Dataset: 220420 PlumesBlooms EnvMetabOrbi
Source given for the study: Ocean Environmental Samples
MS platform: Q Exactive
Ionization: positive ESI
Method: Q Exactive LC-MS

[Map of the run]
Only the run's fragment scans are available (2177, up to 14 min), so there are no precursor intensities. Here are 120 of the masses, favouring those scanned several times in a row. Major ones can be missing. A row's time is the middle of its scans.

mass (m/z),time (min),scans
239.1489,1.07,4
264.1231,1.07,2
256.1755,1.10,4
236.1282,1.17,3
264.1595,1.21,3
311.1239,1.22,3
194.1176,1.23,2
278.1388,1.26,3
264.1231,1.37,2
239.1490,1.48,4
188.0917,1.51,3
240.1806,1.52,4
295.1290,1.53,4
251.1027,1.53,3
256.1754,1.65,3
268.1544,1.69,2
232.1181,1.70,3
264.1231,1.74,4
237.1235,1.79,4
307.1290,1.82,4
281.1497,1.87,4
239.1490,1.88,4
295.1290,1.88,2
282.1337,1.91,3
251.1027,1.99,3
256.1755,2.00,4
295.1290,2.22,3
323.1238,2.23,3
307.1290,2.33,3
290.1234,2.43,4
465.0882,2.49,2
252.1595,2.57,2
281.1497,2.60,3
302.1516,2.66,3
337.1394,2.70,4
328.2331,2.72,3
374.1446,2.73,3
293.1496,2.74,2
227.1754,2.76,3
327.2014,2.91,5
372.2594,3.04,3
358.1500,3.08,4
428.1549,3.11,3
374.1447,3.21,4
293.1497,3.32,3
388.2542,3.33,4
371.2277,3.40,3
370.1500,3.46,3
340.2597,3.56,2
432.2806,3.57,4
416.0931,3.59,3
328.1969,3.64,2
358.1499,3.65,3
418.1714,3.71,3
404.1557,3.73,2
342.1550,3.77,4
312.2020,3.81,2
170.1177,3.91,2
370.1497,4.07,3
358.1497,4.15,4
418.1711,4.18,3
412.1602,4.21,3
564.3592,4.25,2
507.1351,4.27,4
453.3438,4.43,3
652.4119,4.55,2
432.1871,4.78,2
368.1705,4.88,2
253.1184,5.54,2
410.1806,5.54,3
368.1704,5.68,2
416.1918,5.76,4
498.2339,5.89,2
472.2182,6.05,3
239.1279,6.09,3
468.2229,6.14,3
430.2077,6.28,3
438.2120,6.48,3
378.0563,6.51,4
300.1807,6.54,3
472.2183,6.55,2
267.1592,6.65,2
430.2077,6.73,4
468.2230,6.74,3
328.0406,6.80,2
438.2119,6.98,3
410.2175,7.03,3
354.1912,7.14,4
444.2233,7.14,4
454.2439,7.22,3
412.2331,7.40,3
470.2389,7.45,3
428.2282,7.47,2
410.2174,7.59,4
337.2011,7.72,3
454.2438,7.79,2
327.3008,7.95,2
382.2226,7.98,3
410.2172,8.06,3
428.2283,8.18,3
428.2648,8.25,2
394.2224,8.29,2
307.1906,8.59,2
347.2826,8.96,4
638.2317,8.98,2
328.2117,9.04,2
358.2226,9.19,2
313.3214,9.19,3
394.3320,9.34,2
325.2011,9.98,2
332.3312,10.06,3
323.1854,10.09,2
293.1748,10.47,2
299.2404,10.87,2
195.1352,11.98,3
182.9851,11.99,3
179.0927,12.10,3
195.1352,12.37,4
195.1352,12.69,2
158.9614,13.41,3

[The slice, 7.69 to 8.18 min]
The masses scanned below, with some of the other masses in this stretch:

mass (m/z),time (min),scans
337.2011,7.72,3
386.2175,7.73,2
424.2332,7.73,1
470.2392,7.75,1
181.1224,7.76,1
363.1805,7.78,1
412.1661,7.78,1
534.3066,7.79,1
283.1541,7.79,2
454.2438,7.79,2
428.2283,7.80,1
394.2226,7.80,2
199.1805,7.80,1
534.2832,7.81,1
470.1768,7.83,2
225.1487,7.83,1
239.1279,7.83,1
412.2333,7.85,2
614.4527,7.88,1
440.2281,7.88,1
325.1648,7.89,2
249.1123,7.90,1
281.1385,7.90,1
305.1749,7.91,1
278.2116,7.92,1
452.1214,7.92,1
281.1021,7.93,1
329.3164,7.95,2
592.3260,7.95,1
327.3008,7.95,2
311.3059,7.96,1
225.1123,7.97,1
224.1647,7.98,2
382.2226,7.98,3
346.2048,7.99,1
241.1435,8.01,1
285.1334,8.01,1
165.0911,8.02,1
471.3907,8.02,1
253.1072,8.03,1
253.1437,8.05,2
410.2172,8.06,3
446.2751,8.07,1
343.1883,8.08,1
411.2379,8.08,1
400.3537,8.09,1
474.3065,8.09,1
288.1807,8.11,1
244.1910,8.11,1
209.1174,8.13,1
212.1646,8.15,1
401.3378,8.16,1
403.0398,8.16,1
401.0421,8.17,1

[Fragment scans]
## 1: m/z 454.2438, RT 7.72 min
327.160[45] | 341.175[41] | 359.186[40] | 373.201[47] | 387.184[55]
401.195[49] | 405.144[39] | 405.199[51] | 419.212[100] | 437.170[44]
C23H36NO8+; most likely C23H32O8 as [M+NH4]+. No structure assigned.

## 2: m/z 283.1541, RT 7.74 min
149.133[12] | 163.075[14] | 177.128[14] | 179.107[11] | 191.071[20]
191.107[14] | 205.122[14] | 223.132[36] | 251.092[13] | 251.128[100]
C15H23O5+; most likely C15H22O5 as [M+H]+. No structure assigned.

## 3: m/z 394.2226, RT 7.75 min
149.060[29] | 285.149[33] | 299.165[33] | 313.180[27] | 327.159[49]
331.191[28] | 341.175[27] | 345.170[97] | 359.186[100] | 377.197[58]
C21H32NO6+; most likely C21H28O6 as [M+NH4]+. No structure assigned.

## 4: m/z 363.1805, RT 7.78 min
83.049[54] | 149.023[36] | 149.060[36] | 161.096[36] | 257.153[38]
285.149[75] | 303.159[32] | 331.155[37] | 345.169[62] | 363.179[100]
Ion formula C20H27O6+; adduct and structure open.

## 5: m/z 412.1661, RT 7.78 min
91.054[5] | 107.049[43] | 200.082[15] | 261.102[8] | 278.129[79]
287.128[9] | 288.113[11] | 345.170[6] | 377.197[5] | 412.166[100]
Tentative: Coelenteramide (C25H21N3O3, [M+H]+), O=C(Cc1ccc(O)cc1)Nc1ncc(-c2ccc(O)cc2)nc1Cc1ccccc1, or a close isomer. Class: Benzenoids > Benzene and substituted derivatives.

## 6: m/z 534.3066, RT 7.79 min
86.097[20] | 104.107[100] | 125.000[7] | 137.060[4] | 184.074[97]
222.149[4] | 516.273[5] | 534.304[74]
Fragments with one fitting formula: 104.107 C5H14NO+, 86.097 C5H12N+. Commonly read as 104.107 (choline), though other structures fit. Tentative formulas, best first: C29H44NO8+, score 0.84.

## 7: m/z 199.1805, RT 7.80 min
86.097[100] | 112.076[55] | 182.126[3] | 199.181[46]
C11H23N2O+; most likely C11H22N2O as [M+H]+. No structure assigned.

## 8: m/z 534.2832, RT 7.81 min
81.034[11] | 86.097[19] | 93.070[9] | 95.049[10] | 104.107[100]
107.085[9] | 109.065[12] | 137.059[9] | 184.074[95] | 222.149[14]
Fragments with one fitting formula: 109.065 C7H9O+, 104.107 C5H14NO+, 95.049 C6H7O+, 86.097 C5H12N+, 81.034 C5H5O+. Commonly read as 104.107 (choline), though other structures fit. Tentative formulas, best first: C25H45NO9P+, score 0.59. The first would be C25H44NO9P as [M+H]+.

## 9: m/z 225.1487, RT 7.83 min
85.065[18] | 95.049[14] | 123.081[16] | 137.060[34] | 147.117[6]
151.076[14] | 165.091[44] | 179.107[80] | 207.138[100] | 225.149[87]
C13H21O3+; most likely C13H20O3 as [M+H]+. No structure assigned.

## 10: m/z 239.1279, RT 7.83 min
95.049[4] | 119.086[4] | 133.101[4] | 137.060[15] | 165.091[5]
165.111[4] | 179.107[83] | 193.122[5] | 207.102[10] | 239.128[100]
C13H19O4+; most likely C13H18O4 as [M+H]+. No structure assigned.

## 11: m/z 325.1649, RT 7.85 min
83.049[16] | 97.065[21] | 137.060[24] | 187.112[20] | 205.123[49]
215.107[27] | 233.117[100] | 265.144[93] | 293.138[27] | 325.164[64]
C17H25O6+; most likely C17H24O6 as [M+H]+. No structure assigned.

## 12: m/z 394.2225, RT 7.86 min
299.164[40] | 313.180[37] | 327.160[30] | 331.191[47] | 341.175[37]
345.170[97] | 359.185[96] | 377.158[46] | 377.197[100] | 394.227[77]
Neutral losses: NH3 to 377.197, H2O + NH3 to 359.185. Tentative formulas, best first: C21H32NO6+, score 0.89. The first would be C21H28O6 as [M+NH4]+.

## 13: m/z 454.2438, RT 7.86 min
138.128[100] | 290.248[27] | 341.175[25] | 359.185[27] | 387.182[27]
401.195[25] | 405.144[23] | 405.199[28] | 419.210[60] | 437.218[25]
Ion formula C23H36NO8+; adduct and structure open. Likely class: Prenol lipids.

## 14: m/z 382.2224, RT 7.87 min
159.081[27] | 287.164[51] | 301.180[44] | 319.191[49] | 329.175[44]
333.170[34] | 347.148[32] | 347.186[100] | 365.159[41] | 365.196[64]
C20H32NO6+; most likely C20H28O6 as [M+NH4]+. No structure assigned.

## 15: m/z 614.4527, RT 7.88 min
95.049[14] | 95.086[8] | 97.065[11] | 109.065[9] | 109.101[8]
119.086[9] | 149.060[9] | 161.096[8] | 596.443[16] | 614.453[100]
Neutral losses: H2O to 596.443. Tentative composition C36H60N3O5+.

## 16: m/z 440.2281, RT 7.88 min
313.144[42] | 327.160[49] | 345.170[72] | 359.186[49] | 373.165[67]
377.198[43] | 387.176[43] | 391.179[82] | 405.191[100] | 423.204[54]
Ion formula C22H34NO8+; adduct and structure open.

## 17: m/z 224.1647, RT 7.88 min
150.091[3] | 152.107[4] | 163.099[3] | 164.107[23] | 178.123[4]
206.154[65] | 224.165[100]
C13H22NO2+; most likely C13H21NO2 as [M+H]+. No structure assigned.

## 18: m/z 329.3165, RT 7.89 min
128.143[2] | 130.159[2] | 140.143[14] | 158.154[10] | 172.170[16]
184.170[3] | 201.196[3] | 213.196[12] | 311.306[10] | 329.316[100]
C19H41N2O2+; most likely C19H40N2O2 as [M+H]+. No structure assigned.
Structure candidates for C19H40N2O2 [M+H]+, most likely first:
  CCCCCCCCNC(=O)CCNCCC(O)CCCCC (in silico): 0.11
  none of these: 0.89

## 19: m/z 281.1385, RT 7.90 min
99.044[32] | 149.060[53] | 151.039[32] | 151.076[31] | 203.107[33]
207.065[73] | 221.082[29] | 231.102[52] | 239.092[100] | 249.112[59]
Neutral losses: CH4O to 249.112, C3H6 to 239.092. C15H21O5+; most likely C15H20O5 as [M+H]+. No structure assigned.

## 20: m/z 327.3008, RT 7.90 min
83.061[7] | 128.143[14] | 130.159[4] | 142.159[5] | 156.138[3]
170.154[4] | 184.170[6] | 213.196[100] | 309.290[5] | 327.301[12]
C19H39N2O2+; most likely C19H38N2O2 as [M+H]+. No structure assigned.

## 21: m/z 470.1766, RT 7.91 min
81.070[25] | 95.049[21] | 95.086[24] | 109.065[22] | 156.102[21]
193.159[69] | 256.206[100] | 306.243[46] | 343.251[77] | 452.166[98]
Neutral losses: H2O to 452.166. Fragments with one fitting formula: 156.102 C8H14NO2+, 109.065 C7H9O+, 95.086 C7H11+, 95.049 C6H7O+, 81.070 C6H9+. Tentative formulas, best first: C23H33ClNO5S+, score 0.21.

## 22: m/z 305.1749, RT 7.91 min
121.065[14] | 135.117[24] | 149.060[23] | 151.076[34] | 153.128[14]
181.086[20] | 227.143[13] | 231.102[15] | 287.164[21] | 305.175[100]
Ion formula C18H25O4+; adduct and structure open.

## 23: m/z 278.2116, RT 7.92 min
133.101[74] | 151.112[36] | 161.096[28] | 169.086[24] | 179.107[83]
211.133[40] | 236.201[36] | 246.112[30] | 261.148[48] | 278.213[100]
Ion formula C17H28NO2+; adduct and structure open.

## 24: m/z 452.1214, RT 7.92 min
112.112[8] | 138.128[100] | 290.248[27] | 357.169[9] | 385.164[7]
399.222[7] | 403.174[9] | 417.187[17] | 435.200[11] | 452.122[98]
Fragments with one fitting formula: 138.128 C9H16N+, 112.112 C7H14N+.

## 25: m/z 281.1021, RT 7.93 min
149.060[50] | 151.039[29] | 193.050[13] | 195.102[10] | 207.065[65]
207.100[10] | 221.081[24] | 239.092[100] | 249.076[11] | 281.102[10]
Neutral losses: CH4O to 249.076, C2H2O to 239.092, C2H4O2 to 221.081, C5H8O4 to 149.060. C14H17O6+; most likely C14H16O6 as [M+H]+. No structure assigned.

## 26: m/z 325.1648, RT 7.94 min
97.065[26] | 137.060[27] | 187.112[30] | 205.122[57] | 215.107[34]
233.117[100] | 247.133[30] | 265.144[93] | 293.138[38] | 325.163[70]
C17H25O6+; most likely C17H24O6 as [M+H]+. No structure assigned.

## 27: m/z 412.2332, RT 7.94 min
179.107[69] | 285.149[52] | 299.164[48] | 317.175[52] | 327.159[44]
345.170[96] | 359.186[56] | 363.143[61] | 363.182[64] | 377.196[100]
C21H34NO7+; most likely C21H30O7 as [M+NH4]+. No structure assigned.

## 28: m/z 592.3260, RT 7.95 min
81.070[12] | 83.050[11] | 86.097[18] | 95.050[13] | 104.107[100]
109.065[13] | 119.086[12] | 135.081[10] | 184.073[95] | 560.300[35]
Neutral losses: CH4O to 560.300. Fragments with one fitting formula: 119.086 C9H11+, 109.065 C7H9O+, 104.107 C5H14NO+, 95.050 C6H7O+, 86.097 C5H12N+. Commonly read as 104.107 (choline), though other structures fit.

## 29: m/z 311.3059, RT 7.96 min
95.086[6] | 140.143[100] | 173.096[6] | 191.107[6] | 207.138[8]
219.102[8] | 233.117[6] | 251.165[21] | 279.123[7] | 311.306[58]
C19H39N2O+; most likely C19H38N2O as [M+H]+. No structure assigned.

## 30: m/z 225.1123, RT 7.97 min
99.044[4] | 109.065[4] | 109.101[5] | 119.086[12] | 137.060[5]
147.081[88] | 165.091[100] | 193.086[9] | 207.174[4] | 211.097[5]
C12H17O4+; most likely C12H16O4 as [M+H]+. No structure assigned.

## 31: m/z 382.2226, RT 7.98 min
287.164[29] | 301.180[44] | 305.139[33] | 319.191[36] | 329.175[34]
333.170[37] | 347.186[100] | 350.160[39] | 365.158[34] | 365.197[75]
C20H32NO6+; most likely C20H28O6 as [M+NH4]+. No structure assigned.
Structure candidates for C20H28O6 [M+NH4]+, most likely first:
  Penioxalicin, C=C1CC2OC(=O)C(C)C2C(C)(CC(=O)O)C1CCC(C)=C(C)C(=O)O: 0.19
  none of these: 0.81

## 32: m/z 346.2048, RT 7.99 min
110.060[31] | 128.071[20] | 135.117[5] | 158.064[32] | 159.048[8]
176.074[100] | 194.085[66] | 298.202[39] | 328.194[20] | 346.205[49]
Tentative composition C17H32NO4S+.

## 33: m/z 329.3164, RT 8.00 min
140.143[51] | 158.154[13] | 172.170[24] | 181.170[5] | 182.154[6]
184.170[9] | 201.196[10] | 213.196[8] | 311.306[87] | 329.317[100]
C19H41N2O2+; most likely C19H40N2O2 as [M+H]+. No structure assigned. Likely class: Carboxylic acids and derivatives.
Structure candidates for C19H40N2O2 [M+H]+, most likely first:
  CCCCCCCCNC(=O)CCNCCC(O)CCCCC (in silico): 0.11
  none of these: 0.89

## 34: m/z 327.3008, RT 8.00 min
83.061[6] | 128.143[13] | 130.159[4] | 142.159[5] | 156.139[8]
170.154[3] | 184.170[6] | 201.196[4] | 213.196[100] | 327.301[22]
C19H39N2O2+; most likely C19H38N2O2 as [M+H]+. No structure assigned.

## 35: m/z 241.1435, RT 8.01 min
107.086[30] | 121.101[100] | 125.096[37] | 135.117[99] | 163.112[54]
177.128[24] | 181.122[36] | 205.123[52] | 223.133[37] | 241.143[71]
C13H21O4+; most likely C13H20O4 as [M+H]+. No structure assigned.

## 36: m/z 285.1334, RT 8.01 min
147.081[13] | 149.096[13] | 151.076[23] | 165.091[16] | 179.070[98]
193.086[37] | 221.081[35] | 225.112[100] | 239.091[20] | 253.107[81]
C14H21O6+; most likely C14H20O6 as [M+H]+. No structure assigned.

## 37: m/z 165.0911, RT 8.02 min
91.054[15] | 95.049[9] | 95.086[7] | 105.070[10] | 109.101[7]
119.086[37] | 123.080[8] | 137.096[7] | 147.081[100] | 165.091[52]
Ion formula C10H13O2+; adduct and structure open.

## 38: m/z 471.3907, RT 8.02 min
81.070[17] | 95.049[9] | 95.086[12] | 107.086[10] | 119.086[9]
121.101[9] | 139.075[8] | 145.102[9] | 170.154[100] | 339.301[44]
Tentative composition C25H51N4O4+.

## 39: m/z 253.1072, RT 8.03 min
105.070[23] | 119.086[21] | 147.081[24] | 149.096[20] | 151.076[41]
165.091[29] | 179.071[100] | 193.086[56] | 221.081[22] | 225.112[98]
Ion formula C13H17O5+; adduct and structure open.

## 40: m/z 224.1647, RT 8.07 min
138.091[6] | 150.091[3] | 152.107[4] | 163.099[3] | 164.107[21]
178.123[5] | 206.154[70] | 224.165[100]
C13H22NO2+; most likely C13H21NO2 as [M+H]+. No structure assigned.

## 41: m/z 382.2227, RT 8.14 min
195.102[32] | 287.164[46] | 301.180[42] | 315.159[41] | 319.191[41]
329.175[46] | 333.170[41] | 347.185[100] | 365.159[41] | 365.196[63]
C20H32NO6+; most likely C20H28O6 as [M+NH4]+. No structure assigned.

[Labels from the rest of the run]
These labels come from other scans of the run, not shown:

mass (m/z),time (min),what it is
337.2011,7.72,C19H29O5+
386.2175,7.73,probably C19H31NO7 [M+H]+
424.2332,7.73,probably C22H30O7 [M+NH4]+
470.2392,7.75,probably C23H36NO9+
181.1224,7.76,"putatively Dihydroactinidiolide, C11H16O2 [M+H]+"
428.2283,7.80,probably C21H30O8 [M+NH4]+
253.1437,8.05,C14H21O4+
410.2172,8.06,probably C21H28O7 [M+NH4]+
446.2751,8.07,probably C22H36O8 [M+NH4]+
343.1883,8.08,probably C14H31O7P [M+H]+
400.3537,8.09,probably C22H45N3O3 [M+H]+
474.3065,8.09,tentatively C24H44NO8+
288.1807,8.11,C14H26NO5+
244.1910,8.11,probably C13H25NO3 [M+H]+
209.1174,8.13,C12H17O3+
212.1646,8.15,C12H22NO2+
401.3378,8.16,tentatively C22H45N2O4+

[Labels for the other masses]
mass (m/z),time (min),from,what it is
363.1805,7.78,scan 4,C20H27O6+
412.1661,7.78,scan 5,"tentatively Coelenteramide or an isomer, C25H21N3O3 [M+H]+"
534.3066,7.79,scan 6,unknown
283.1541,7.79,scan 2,probably C15H22O5 [M+H]+
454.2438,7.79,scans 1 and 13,probably C23H32O8 [M+NH4]+
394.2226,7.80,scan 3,probably C21H28O6 [M+NH4]+
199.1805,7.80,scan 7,probably C11H22N2O [M+H]+
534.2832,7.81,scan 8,unknown
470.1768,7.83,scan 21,unknown
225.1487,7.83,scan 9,probably C13H20O3 [M+H]+
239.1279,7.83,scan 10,probably C13H18O4 [M+H]+
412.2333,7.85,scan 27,probably C21H30O7 [M+NH4]+
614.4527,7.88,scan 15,tentatively C36H60N3O5+
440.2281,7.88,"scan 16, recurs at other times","C22H34NO8+ (perhaps background, or a peak's tail)"
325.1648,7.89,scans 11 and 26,probably C17H24O6 [M+H]+
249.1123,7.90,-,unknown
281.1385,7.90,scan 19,probably C15H20O5 [M+H]+
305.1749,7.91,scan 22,C18H25O4+
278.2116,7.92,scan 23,C17H28NO2+
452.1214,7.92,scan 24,unknown
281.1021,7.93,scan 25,probably C14H16O6 [M+H]+
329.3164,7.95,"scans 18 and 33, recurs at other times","probably C19H40N2O2 [M+H]+ (perhaps background, or a peak's tail)"
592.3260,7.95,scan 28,unknown
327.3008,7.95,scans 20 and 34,probably C19H38N2O2 [M+H]+
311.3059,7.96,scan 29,probably C19H38N2O [M+H]+
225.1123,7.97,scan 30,probably C12H16O4 [M+H]+
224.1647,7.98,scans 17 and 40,probably C13H21NO2 [M+H]+
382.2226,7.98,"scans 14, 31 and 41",probably C20H28O6 [M+NH4]+
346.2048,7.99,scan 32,tentatively C17H32NO4S+
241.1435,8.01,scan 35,probably C13H20O4 [M+H]+
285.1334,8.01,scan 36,probably C14H20O6 [M+H]+
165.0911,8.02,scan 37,C10H13O2+
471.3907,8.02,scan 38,tentatively C25H51N4O4+
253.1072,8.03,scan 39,C13H17O5+
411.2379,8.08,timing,probably [M+H-H2O]+ of the molecule that gives 446.2751 (C22H36O8)
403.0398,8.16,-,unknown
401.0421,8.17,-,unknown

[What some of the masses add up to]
- At 8.07 min, 2 masses probably come from one molecule, C22H36O8: 446.2751 [M+NH4]+ and 411.2379 [M+H-H2O]+.